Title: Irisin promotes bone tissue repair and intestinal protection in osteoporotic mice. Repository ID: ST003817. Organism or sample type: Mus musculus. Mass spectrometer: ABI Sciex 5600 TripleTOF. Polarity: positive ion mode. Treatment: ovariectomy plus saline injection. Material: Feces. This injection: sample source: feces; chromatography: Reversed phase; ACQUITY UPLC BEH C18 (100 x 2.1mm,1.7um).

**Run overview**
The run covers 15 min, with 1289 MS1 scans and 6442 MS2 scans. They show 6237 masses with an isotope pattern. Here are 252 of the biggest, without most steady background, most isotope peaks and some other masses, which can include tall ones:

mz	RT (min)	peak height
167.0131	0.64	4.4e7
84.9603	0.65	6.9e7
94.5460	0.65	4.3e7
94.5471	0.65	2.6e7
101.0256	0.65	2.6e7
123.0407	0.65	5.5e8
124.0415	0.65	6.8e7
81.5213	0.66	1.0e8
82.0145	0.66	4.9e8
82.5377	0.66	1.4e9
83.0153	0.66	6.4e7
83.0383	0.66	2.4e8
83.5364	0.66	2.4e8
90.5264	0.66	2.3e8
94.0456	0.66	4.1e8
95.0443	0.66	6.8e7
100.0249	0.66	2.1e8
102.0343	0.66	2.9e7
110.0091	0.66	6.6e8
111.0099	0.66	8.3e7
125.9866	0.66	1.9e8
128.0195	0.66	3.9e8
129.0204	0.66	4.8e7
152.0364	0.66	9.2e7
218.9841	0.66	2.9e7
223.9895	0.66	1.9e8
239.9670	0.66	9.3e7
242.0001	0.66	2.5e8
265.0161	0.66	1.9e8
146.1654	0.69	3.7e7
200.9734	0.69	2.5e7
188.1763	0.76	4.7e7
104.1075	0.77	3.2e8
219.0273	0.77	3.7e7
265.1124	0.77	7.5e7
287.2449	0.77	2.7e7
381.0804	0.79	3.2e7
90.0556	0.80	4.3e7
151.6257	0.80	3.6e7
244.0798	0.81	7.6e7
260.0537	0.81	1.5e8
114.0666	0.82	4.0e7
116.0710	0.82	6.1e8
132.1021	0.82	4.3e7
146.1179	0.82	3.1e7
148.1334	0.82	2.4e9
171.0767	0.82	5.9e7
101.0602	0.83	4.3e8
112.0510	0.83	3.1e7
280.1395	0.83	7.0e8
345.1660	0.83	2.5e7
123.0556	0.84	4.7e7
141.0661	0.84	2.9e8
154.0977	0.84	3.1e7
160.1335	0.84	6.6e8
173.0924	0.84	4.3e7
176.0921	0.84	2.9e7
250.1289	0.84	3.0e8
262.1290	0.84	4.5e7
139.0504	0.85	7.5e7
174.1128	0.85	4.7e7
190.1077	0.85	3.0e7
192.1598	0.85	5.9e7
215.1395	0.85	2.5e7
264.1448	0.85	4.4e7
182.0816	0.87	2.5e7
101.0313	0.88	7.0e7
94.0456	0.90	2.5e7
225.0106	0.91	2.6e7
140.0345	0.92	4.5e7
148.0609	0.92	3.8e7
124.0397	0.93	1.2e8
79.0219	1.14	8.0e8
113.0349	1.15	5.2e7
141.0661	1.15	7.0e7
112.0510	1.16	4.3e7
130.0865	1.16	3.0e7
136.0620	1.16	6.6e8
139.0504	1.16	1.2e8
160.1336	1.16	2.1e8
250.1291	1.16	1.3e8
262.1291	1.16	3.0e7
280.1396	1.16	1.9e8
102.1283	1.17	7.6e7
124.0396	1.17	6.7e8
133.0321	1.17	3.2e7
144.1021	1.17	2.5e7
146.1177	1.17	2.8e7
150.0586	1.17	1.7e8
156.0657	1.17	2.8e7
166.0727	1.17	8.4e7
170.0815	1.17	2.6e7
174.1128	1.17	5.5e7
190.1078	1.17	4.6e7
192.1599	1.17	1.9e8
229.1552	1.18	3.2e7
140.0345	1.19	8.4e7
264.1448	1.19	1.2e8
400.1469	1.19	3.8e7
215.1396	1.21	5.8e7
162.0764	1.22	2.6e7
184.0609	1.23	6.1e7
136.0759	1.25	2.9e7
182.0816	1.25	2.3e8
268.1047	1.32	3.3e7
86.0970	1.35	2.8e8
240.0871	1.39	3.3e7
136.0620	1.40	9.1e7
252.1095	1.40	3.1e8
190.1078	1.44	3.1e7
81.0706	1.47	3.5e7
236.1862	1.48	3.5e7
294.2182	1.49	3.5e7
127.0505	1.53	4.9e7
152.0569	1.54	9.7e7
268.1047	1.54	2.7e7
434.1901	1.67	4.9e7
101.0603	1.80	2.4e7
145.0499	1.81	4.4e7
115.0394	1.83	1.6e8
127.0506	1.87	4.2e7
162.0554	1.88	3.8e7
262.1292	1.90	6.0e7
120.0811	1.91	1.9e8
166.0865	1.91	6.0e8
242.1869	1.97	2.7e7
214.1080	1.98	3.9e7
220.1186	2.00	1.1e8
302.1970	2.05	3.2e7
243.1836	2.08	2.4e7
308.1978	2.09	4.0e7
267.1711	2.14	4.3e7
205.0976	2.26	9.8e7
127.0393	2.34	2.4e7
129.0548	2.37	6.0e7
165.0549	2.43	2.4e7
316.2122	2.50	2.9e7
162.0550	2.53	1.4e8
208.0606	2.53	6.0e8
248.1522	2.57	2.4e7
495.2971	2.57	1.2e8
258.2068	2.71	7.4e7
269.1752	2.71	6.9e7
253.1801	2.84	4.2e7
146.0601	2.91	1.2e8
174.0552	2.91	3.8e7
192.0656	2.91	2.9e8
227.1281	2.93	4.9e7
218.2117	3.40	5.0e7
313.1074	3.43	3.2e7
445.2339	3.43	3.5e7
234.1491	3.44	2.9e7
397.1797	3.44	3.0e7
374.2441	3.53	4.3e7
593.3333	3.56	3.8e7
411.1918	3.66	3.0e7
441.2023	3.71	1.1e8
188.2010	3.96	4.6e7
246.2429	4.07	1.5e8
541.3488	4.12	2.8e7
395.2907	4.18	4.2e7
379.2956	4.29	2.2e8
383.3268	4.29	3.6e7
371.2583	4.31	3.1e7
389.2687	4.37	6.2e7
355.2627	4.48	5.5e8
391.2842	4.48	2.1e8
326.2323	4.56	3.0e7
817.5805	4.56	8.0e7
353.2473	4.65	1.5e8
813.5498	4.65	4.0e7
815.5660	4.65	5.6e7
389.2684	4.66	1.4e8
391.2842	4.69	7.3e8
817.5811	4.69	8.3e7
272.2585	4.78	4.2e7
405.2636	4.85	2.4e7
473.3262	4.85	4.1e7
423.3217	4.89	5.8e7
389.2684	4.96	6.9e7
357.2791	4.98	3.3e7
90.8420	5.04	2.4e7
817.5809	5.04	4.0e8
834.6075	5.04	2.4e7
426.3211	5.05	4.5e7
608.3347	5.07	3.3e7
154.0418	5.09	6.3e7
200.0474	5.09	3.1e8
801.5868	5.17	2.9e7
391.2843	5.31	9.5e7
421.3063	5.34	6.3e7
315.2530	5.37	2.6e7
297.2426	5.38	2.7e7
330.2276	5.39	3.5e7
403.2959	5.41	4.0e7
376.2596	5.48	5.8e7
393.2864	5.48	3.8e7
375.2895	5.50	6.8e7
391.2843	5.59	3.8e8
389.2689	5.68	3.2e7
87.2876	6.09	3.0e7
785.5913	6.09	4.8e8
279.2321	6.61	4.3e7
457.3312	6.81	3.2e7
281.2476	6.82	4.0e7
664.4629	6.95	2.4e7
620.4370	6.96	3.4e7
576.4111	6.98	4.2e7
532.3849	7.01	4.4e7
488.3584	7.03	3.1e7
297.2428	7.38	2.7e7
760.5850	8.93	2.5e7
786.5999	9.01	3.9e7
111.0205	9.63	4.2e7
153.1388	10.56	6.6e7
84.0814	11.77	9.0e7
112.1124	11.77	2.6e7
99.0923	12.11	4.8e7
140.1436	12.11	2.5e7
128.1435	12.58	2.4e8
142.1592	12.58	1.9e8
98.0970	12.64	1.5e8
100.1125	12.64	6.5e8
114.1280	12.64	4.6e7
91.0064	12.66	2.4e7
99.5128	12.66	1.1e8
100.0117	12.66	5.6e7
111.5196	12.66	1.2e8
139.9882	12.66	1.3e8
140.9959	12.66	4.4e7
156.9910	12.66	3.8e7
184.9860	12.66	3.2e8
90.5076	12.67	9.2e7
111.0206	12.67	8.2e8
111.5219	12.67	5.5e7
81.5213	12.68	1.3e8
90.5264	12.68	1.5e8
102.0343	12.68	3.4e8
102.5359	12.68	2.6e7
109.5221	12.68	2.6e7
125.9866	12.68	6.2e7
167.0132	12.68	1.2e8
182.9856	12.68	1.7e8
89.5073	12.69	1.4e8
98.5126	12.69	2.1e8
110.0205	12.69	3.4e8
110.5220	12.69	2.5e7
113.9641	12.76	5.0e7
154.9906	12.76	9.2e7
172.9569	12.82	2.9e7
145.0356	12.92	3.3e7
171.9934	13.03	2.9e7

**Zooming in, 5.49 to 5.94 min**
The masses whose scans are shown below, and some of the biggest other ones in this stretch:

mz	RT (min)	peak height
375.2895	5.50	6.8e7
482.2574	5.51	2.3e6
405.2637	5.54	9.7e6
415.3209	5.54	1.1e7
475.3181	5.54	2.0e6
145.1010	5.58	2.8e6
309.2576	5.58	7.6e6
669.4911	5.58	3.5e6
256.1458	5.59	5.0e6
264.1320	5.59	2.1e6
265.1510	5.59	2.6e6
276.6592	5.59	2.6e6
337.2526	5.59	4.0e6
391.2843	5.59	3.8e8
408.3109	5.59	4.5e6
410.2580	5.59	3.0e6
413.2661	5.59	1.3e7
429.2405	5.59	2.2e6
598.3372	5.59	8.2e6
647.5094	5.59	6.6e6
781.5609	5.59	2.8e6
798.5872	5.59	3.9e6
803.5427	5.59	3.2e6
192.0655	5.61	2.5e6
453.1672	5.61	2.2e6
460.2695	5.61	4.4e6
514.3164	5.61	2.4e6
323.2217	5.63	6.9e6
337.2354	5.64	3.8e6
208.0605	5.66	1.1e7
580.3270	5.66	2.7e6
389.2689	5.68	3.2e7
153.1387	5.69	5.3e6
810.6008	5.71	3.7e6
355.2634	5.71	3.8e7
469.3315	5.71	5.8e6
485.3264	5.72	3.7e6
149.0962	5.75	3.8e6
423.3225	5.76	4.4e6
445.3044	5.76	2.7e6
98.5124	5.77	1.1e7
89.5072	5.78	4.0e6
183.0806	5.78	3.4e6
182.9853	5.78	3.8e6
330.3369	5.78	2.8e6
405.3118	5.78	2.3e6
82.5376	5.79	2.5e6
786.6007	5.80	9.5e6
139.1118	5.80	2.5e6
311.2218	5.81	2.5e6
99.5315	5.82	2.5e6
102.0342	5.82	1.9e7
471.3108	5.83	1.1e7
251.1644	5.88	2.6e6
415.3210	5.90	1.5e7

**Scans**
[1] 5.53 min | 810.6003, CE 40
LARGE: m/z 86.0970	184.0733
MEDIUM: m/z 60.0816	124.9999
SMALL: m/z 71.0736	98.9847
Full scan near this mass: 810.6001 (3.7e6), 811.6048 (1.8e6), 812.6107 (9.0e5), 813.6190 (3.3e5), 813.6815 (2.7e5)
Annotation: Fragments are those of a phosphatidylcholine. Mass fits PC 38:4, C46H84NO8P, as [M+H]+.
Annotated peaks:
- 184.0733 = C5H15NO4P+
- 124.9999 = C2H6O4P+
- 98.9847 = H4O4P+
- 86.0970 = C5H12N+
- 60.0816 = C3H10N+

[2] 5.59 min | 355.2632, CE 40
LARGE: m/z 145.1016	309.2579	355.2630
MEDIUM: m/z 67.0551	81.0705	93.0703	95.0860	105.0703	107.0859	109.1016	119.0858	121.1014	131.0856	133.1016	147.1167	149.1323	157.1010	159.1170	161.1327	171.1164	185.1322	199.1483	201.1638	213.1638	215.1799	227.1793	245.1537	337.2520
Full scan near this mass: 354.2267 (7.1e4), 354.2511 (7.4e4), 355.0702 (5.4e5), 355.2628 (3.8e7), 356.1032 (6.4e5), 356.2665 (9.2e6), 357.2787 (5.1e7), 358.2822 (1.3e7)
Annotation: The ion is C24H35O2+. Likely class: Steroids and steroid derivatives. Possibly formed in the source.
Annotated peaks:
- 355.2630 = precursor
- 309.2579 = C23H33+ (CH2O2 lost)
- 245.1537 = C16H21O2+
- 227.1793 = C17H23+
- 215.1799 = C16H23+
- 213.1638 = C16H21+
- 201.1638 = C15H21+
- 199.1483 = C15H19+
- 185.1322 = C14H17+
- 161.1327 = C12H17+
- 159.1170 = C12H15+
- 157.1010 = C12H13+
- 149.1323 = C11H17+
- 147.1167 = C11H15+
- 145.1016 = C11H13+
- 133.1016 = C10H13+
- 131.0856 = C10H11+
- 121.1014 = C9H13+
- 119.0858 = C9H11+
- 109.1016 = C8H13+
- 107.0859 = C8H11+
- 105.0703 = C8H9+
- 95.0860 = C7H11+
- 93.0703 = C7H9+
- 81.0705 = C6H9+
- 67.0551 = C5H7+

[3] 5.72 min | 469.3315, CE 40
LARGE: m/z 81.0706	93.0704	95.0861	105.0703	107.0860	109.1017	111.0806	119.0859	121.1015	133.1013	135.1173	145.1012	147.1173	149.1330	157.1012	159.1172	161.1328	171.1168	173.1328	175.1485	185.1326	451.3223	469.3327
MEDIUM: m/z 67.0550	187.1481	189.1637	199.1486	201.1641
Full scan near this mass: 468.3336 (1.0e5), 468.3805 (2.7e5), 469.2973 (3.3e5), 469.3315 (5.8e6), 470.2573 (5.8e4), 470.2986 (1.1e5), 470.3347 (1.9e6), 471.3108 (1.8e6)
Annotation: Ion C30H45O4+, likely [M+H]+ of C30H44O4; structure open. Likely class: Prenol lipids.
Annotated peaks:
- 469.3327 = precursor
- 451.3223 = C30H43O3+ (H2O lost)
- 201.1641 = C15H21+
- 199.1486 = C15H19+
- 189.1637 = C14H21+
- 187.1481 = C14H19+
- 185.1326 = C14H17+
- 175.1485 = C13H19+
- 173.1328 = C13H17+
- 171.1168 = C13H15+
- 161.1328 = C12H17+
- 159.1172 = C12H15+
- 157.1012 = C12H13+
- 149.1330 = C11H17+
- 147.1173 = C11H15+
- 145.1012 = C11H13+
- 135.1173 = C10H15+
- 133.1013 = C10H13+
- 121.1015 = C9H13+
- 119.0859 = C9H11+
- 111.0806 = C7H11O+
- 109.1017 = C8H13+
- 107.0860 = C8H11+
- 105.0703 = C8H9+
- 95.0861 = C7H11+
- 93.0704 = C7H9+
- 81.0706 = C6H9+
- 67.0550 = C5H7+

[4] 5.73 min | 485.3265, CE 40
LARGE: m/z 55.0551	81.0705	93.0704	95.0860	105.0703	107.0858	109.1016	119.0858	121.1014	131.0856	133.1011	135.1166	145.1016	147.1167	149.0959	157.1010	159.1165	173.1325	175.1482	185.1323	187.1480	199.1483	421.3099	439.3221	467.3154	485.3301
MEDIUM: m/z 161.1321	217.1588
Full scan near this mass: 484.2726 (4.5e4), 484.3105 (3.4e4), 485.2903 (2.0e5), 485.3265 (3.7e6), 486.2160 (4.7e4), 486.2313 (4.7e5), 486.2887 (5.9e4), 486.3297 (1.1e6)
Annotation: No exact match. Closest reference: Asiatic Acid, CC1CCC2(C(=O)O)CCC3(C)C(=CCC4C5(C)CC(O)C(O)C(C)(CO)C5CCC43C)C2C1C ([M+H-H2O]+ 471.3469), shifted by +13.9793 (+O -H2). That gives C30H45O5+. Most simply CH2 oxidized to a carbonyl, position undetermined. Treat the relationship as a lead only.
Annotated peaks:
- 485.3301 = precursor
- 467.3154 = C30H43O4+ (H2O lost)
- 439.3221 = C29H43O3+ (CH2O2 lost)
- 421.3099 = C29H41O2+ (CH2O2 + H2O lost)
- 217.1588 = C15H21O+
- 199.1483 = C15H19+
- 187.1480 = C14H19+
- 175.1482 = C13H19+
- 173.1325 = C13H17+
- 159.1165 = C12H15+
- 157.1010 = C12H13+
- 149.0959 = C10H13O+
- 147.1167 = C11H15+
- 145.1016 = C11H13+
- 135.1166 = C10H15+
- 133.1011 = C10H13+
- 131.0856 = C10H11+
- 121.1014 = C9H13+
- 119.0858 = C9H11+
- 109.1016 = C8H13+
- 107.0858 = C8H11+
- 105.0703 = C8H9+
- 95.0860 = C7H11+
- 93.0704 = C7H9+
- 81.0705 = C6H9+
- 55.0551 = C4H7+

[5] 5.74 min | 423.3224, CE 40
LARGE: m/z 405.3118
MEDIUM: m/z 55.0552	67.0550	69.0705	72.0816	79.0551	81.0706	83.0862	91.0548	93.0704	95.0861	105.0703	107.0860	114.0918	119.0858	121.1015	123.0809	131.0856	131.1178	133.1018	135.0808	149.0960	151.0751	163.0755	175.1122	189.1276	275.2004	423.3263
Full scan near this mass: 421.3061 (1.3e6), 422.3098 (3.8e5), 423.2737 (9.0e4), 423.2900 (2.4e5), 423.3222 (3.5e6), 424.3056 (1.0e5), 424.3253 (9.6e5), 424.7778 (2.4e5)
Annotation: The ion is C24H43N2O4+.
Annotated peaks:
- 423.3263 = precursor
- 405.3118 = C24H41N2O3+ (H2O lost)
- 275.2004 = C18H27O2+
- 189.1276 = C13H17O+
- 175.1122 = C12H15O+
- 163.0755 = C10H11O2+
- 151.0751 = C9H11O2+
- 149.0960 = C10H13O+
- 135.0808 = C9H11O+
- 133.1018 = C10H13+
- 131.1178 = C6H15N2O+
- 131.0856 = C10H11+
- 123.0809 = C8H11O+
- 121.1015 = C9H13+
- 119.0858 = C9H11+
- 114.0918 = C6H12NO+
- 107.0860 = C8H11+
- 105.0703 = C8H9+
- 95.0861 = C7H11+
- 93.0704 = C7H9+
- 91.0548 = C7H7+
- 83.0862 = C6H11+
- 81.0706 = C6H9+
- 79.0551 = C6H7+
- 72.0816 = C4H10N+
- 69.0705 = C5H9+
- 67.0550 = C5H7+
- 55.0552 = C4H7+

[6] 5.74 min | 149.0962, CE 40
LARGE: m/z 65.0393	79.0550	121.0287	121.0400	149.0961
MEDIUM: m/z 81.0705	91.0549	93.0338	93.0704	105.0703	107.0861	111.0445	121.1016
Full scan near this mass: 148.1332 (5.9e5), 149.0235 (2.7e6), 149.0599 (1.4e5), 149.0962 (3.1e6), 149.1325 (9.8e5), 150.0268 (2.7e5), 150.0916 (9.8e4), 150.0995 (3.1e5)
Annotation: Comes out with scan 5, which has this ion among its fragments, so it may be a piece broken off in the ion source. Without that clue: The ion is C10H13O+. The spectrum may be mixed.
Possible structures for C10H14O2 [M+H-H2O]+ (probability):
- 4-butoxyphenol, CCCCOc1ccc(O)cc1, p=0.30
- none of these, p=0.70
Annotated peaks:
- 149.0961 = precursor
- 121.1016 = C9H13+ (CO lost)
- 107.0861 = C8H11+ (C2H2O lost)
- 105.0703 = C8H9+ (C2H4O lost)
- 93.0704 = C7H9+ (C3H4O lost)
- 93.0338 = C6H5O+ (C4H8 lost)
- 91.0549 = C7H7+ (C3H6O lost)
- 81.0705 = C6H9+ (C4H4O lost)
- 79.0550 = C6H7+ (C4H6O lost)
- 65.0393 = C5H5+ (C5H8O lost)

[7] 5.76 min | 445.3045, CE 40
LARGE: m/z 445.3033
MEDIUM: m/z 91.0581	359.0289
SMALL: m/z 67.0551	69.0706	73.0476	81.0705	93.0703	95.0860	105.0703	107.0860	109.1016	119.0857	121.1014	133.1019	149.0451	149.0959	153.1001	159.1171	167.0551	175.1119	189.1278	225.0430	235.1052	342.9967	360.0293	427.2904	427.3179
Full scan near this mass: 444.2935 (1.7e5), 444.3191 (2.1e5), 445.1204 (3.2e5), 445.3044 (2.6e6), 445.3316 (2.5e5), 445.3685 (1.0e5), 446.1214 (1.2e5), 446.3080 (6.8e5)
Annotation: Elutes with scan 5, and together they fit one molecule, C24H42N2O4, as [M+H]+ there and [M+Na]+ here. So this ion is probably C24H42N2NaO4+.
Annotated peaks:
- 445.3033 = precursor
- 235.1052 = C10H16N2NaO3+
- 189.1278 = C13H17O+
- 175.1119 = C12H15O+
- 159.1171 = C12H15+
- 153.1001 = C6H14N2NaO+
- 149.0959 = C10H13O+
- 133.1019 = C10H13+
- 121.1014 = C9H13+
- 119.0857 = C9H11+
- 109.1016 = C8H13+
- 107.0860 = C8H11+
- 105.0703 = C8H9+
- 95.0860 = C7H11+
- 93.0703 = C7H9+
- 81.0705 = C6H9+
- 69.0706 = C5H9+
- 67.0551 = C5H7+

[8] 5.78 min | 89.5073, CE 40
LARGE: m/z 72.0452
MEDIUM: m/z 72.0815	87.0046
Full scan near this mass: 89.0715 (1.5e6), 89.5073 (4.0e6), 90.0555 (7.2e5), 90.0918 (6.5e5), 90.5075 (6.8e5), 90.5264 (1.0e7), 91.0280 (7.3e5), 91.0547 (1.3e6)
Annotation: Formula: undetermined. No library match. The spectrum may be mixed.

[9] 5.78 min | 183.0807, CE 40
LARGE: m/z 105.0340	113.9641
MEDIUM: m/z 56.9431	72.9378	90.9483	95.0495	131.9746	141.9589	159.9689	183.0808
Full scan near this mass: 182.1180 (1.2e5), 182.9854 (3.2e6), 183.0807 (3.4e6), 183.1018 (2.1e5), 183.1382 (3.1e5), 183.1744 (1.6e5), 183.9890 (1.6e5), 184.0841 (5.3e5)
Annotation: [M+H]+ of C13H10O: Benzophenone, O=C(c1ccccc1)c1ccccc1. Likely class: Benzene and substituted derivatives.
Possible structures for C13H10O [M+H]+ (probability):
- Benzophenone, O=C(c1ccccc1)c1ccccc1, p=0.94
- none of these, p=0.06
Annotated peaks:
- 183.0808 = precursor
- 105.0340 = C7H5O+ benzoyl
- 95.0495 = C6H7O+ (C7H4 lost)

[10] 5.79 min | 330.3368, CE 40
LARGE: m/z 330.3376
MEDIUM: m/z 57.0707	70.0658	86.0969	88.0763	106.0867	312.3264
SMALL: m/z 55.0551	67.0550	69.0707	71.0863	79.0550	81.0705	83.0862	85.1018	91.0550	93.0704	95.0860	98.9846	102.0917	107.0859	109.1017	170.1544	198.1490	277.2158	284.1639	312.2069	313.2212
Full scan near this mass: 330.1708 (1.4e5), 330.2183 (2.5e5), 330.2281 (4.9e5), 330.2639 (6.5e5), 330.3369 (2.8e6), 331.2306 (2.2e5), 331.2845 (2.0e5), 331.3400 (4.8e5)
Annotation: The ion is C20H44NO2+.
Annotated peaks:
- 330.3376 = precursor
- 312.3264 = C20H42NO+ (H2O lost)
- 170.1544 = C10H20NO+
- 109.1017 = C8H13+
- 107.0859 = C8H11+
- 95.0860 = C7H11+
- 93.0704 = C7H9+
- 85.1018 = C6H13+
- 83.0862 = C6H11+
- 81.0705 = C6H9+
- 79.0550 = C6H7+
- 71.0863 = C5H11+
- 69.0707 = C5H9+
- 67.0550 = C5H7+
- 57.0707 = C4H9+
- 55.0551 = C4H7+

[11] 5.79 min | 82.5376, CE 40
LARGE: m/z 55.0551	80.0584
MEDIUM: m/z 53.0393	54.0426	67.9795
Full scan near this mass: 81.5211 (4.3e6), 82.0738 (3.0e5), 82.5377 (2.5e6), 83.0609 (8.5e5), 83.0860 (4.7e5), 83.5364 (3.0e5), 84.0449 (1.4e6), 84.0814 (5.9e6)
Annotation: Formula: undetermined. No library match. The spectrum may be mixed.

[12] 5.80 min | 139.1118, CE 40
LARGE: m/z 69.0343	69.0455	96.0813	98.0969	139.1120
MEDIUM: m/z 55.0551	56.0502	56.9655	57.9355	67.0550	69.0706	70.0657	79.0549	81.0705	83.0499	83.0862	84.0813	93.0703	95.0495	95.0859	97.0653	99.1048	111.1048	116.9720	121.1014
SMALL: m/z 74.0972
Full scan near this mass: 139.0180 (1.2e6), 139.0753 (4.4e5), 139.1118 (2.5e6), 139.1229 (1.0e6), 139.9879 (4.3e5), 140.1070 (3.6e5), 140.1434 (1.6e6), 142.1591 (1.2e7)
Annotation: By mass alone: 121.1014 C9H13+, 98.0969 C6H12N+, 97.0653 C6H9O+, 96.0813 C6H10N+, 95.0859 C7H11+, 95.0495 C6H7O+, 93.0703 C7H9+, 84.0813 C5H10N+, 83.0862 C6H11+, 83.0499 C5H7O+, 81.0705 C6H9+, 79.0549 C6H7+, 70.0657 C4H8N+, 69.0706 C5H9+, 69.0455 C3H5N2+, 69.0343 C4H5O+, 67.0550 C5H7+, 55.0551 C4H7+. Often a marker: 84.0813 (lysine or pipecolate immonium); isomers are possible. Formula: undetermined. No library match. The spectrum may be mixed.

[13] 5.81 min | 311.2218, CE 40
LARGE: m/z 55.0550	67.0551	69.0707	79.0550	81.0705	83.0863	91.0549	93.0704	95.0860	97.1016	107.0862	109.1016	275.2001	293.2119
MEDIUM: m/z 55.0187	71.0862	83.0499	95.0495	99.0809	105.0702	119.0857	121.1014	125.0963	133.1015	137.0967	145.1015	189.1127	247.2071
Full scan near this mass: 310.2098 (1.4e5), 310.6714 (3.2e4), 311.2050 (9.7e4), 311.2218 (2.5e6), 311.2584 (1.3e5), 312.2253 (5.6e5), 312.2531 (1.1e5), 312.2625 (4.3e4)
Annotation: The ion is C18H31O4+.
Annotated peaks:
- 293.2119 = C18H29O3+ (H2O lost)
- 247.2071 = C17H27O+ (CH2O2 + H2O lost)
- 189.1127 = C9H17O4+
- 145.1015 = C11H13+
- 137.0967 = C9H13O+
- 133.1015 = C10H13+
- 125.0963 = C8H13O+
- 121.1014 = C9H13+
- 119.0857 = C9H11+
- 109.1016 = C8H13+
- 107.0862 = C8H11+
- 105.0702 = C8H9+
- 99.0809 = C6H11O+
- 97.1016 = C7H13+
- 95.0860 = C7H11+
- 95.0495 = C6H7O+
- 93.0704 = C7H9+
- 91.0549 = C7H7+
- 83.0863 = C6H11+
- 83.0499 = C5H7O+
- 81.0705 = C6H9+
- 79.0550 = C6H7+
- 71.0862 = C5H11+
- 69.0707 = C5H9+
- 67.0551 = C5H7+
- 55.0550 = C4H7+
- 55.0187 = C3H3O+

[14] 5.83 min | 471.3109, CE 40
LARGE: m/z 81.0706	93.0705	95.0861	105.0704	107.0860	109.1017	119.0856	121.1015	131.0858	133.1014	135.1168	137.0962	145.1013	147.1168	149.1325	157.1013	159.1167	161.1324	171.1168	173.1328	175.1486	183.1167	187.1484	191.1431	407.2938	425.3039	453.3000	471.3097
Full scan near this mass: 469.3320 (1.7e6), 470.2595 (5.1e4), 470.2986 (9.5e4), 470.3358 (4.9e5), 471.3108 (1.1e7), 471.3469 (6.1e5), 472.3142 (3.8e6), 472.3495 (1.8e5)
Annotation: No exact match. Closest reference: a known compound, CC1(C(=O)O)CCC2(C)CCC3(C)C(=C2C1)CC(=O)C1C2(C)CCC(=O)C(C)(C)C2CCC13C ([M+H]+ 469.3312), shifted by +1.9793 (+O -CH2). That gives C29H42O5 ([M+H]+). The formula is firmer than the structure.
Annotated peaks:
- 471.3097 = precursor
- 453.3000 = C29H41O4+ (H2O lost)
- 191.1431 = C13H19O+
- 187.1484 = C14H19+
- 175.1486 = C13H19+
- 173.1328 = C13H17+
- 171.1168 = C13H15+
- 161.1324 = C12H17+
- 159.1167 = C12H15+
- 157.1013 = C12H13+
- 149.1325 = C11H17+
- 147.1168 = C11H15+
- 145.1013 = C11H13+
- 137.0962 = C9H13O+
- 135.1168 = C10H15+
- 133.1014 = C10H13+
- 131.0858 = C10H11+
- 121.1015 = C9H13+
- 119.0856 = C9H11+
- 109.1017 = C8H13+
- 107.0860 = C8H11+
- 105.0704 = C8H9+
- 95.0861 = C7H11+
- 93.0705 = C7H9+
- 81.0706 = C6H9+

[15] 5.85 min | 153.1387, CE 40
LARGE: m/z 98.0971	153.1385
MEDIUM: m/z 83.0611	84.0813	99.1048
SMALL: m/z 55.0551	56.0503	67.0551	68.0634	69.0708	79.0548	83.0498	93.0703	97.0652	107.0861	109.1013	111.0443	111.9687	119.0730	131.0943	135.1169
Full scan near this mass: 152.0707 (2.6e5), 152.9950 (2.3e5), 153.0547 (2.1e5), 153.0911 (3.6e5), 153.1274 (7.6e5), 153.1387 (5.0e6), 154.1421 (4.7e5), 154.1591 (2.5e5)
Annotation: The ion is C9H17N2+.
Annotated peaks:
- 153.1385 = precursor
- 109.1013 = C8H13+ (CH4N2 lost)
- 107.0861 = C8H11+ (CH6N2 lost)
- 98.0971 = C6H12N+ (C3H5N lost)
- 93.0703 = C7H9+ (C2H8N2 lost)
- 84.0813 = C5H10N+ (C4H7N lost)
- 83.0611 = C4H7N2+ (C5H10 lost)
- 79.0548 = C6H7+ (C3H10N2 lost)
- 69.0708 = C5H9+ (C4H8N2 lost)
- 67.0551 = C5H7+ (C4H10N2 lost)
- 56.0503 = C3H6N+ (C6H11N lost)
- 55.0551 = C4H7+ (C5H10N2 lost)

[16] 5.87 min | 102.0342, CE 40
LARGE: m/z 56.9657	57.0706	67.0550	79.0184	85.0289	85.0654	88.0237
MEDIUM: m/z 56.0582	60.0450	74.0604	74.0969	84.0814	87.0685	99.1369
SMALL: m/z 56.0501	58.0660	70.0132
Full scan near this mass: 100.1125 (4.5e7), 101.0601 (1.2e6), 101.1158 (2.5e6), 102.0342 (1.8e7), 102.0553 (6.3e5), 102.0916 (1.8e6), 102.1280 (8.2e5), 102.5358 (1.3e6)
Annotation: Formula: undetermined. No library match.

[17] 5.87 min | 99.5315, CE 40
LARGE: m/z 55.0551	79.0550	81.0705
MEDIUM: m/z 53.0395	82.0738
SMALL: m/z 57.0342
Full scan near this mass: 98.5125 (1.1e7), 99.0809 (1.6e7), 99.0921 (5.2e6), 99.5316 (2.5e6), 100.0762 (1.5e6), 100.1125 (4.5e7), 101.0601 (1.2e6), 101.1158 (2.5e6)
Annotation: Formula: undetermined. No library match. The spectrum may be mixed.

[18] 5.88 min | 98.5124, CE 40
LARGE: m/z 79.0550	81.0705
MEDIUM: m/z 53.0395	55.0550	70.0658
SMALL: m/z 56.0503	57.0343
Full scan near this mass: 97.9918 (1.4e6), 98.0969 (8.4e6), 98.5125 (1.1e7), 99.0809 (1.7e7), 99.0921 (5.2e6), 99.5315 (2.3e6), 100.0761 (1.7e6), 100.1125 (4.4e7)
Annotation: Formula: undetermined. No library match. The spectrum may be mixed.

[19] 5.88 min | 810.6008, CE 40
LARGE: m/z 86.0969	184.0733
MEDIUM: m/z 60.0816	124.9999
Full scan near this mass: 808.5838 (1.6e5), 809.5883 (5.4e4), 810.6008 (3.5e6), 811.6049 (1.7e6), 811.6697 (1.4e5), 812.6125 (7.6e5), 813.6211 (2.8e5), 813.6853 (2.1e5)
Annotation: Level 3: PC 38:4 | C46H84NO8P | [M+H]+. Sum composition; the individual chains are not resolved.
Annotated peaks:
- 184.0733 = C5H15NO4P+
- 124.9999 = C2H6O4P+
- 86.0969 = C5H12N+
- 60.0816 = C3H10N+

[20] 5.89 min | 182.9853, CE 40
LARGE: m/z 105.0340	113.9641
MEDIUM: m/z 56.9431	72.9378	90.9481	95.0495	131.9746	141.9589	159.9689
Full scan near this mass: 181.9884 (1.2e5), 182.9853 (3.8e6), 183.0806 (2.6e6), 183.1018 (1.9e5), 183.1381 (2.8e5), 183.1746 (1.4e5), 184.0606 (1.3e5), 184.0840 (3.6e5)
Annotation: Reads as inorganic or metal-containing ion.

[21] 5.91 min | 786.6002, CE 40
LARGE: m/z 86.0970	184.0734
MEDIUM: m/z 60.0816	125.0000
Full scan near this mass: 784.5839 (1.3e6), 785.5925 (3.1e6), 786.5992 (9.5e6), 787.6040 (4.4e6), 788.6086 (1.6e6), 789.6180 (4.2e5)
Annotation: [M+H]+ of PC 36:2, C44H84NO8P (rule-based lipid annotation).
Annotated peaks:
- 184.0734 = C5H15NO4P+
- 125.0000 = C2H6O4P+
- 86.0970 = C5H12N+
- 60.0816 = C3H10N+

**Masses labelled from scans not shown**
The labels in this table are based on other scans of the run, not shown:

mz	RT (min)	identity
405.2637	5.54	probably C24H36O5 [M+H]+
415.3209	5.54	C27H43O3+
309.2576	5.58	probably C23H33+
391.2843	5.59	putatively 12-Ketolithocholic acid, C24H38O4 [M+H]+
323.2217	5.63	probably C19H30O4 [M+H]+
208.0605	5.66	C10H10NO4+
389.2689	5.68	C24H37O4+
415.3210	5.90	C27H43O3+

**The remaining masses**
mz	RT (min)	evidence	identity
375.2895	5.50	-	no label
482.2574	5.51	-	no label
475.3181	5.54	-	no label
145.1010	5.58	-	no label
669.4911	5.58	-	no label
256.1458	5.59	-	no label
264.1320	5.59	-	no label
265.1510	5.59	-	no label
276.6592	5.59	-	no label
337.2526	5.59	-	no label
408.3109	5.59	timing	probably [M+NH4]+ of the molecule that gives 391.2843 (putatively 12-Ketolithocholic acid)
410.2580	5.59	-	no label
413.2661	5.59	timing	probably [M+Na]+ of the molecule that gives 391.2843 (putatively 12-Ketolithocholic acid)
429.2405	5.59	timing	probably [M+K]+ of the molecule that gives 391.2843 (putatively 12-Ketolithocholic acid)
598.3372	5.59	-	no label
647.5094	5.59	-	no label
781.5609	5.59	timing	probably [2M+H]+ of the molecule that gives 391.2843 (putatively 12-Ketolithocholic acid)
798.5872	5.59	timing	probably [2M+NH4]+ of the molecule that gives 391.2843 (putatively 12-Ketolithocholic acid)
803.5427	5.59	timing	probably [2M+Na]+ of the molecule that gives 391.2843 (putatively 12-Ketolithocholic acid)
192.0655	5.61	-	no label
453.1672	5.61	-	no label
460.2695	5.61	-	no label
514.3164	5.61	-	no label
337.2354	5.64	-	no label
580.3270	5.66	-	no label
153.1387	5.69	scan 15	C9H17N2+
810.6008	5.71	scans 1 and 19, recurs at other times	PC 38:4, C46H84NO8P [M+H]+ (perhaps background, or a peak's tail)
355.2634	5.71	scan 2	C24H35O2+
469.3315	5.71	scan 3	probably C30H44O4 [M+H]+
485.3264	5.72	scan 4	C30H45O5+
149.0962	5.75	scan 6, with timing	C10H13O+, probably an in-source fragment of the molecule that gives 423.3225 (C24H42N2O4)
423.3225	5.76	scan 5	C24H43N2O4+, which with 445.3044, 405.3118 and 149.0962 fits [M+H]+ of C24H42N2O4
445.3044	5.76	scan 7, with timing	probably [M+Na]+ of the molecule that gives 423.3225 (C24H42N2O4)
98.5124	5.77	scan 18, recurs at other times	no label (perhaps background, or a peak's tail)
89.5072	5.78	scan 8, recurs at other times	no label (perhaps background, or a peak's tail)
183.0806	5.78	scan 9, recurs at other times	Benzophenone, C13H10O [M+H]+, usually a lab contaminant (perhaps background, or a peak's tail)
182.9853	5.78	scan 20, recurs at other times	probably an inorganic or metal-containing ion (perhaps background, or a peak's tail)
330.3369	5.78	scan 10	C20H44NO2+
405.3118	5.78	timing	probably [M+H-H2O]+ of the molecule that gives 423.3225 (C24H42N2O4)
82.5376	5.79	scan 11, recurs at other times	no label (perhaps background, or a peak's tail)
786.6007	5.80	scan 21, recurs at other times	PC 36:2, C44H84NO8P [M+H]+ (perhaps background, or a peak's tail)
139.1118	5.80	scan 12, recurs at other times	no label (perhaps background, or a peak's tail)
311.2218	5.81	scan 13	C18H31O4+
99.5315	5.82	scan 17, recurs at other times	no label (perhaps background, or a peak's tail)
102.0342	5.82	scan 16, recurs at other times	no label (perhaps background, or a peak's tail)
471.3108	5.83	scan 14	probably C29H42O5 [M+H]+
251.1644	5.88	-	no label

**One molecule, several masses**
- At 5.59 min, 7 masses probably come from one molecule, putatively 12-Ketolithocholic acid (C24H38O4): 391.2843 [M+H]+, 413.2661 [M+Na]+, 408.3109 [M+NH4]+, 429.2405 [M+K]+, 781.5609 [2M+H]+, 803.5427 [2M+Na]+ and 798.5872 [2M+NH4]+.
- At 5.76 min, 4 masses probably come from one molecule, C24H42N2O4: 423.3225 [M+H]+, 445.3044 [M+Na]+, 405.3118 [M+H-H2O]+ and 149.0962 fragment.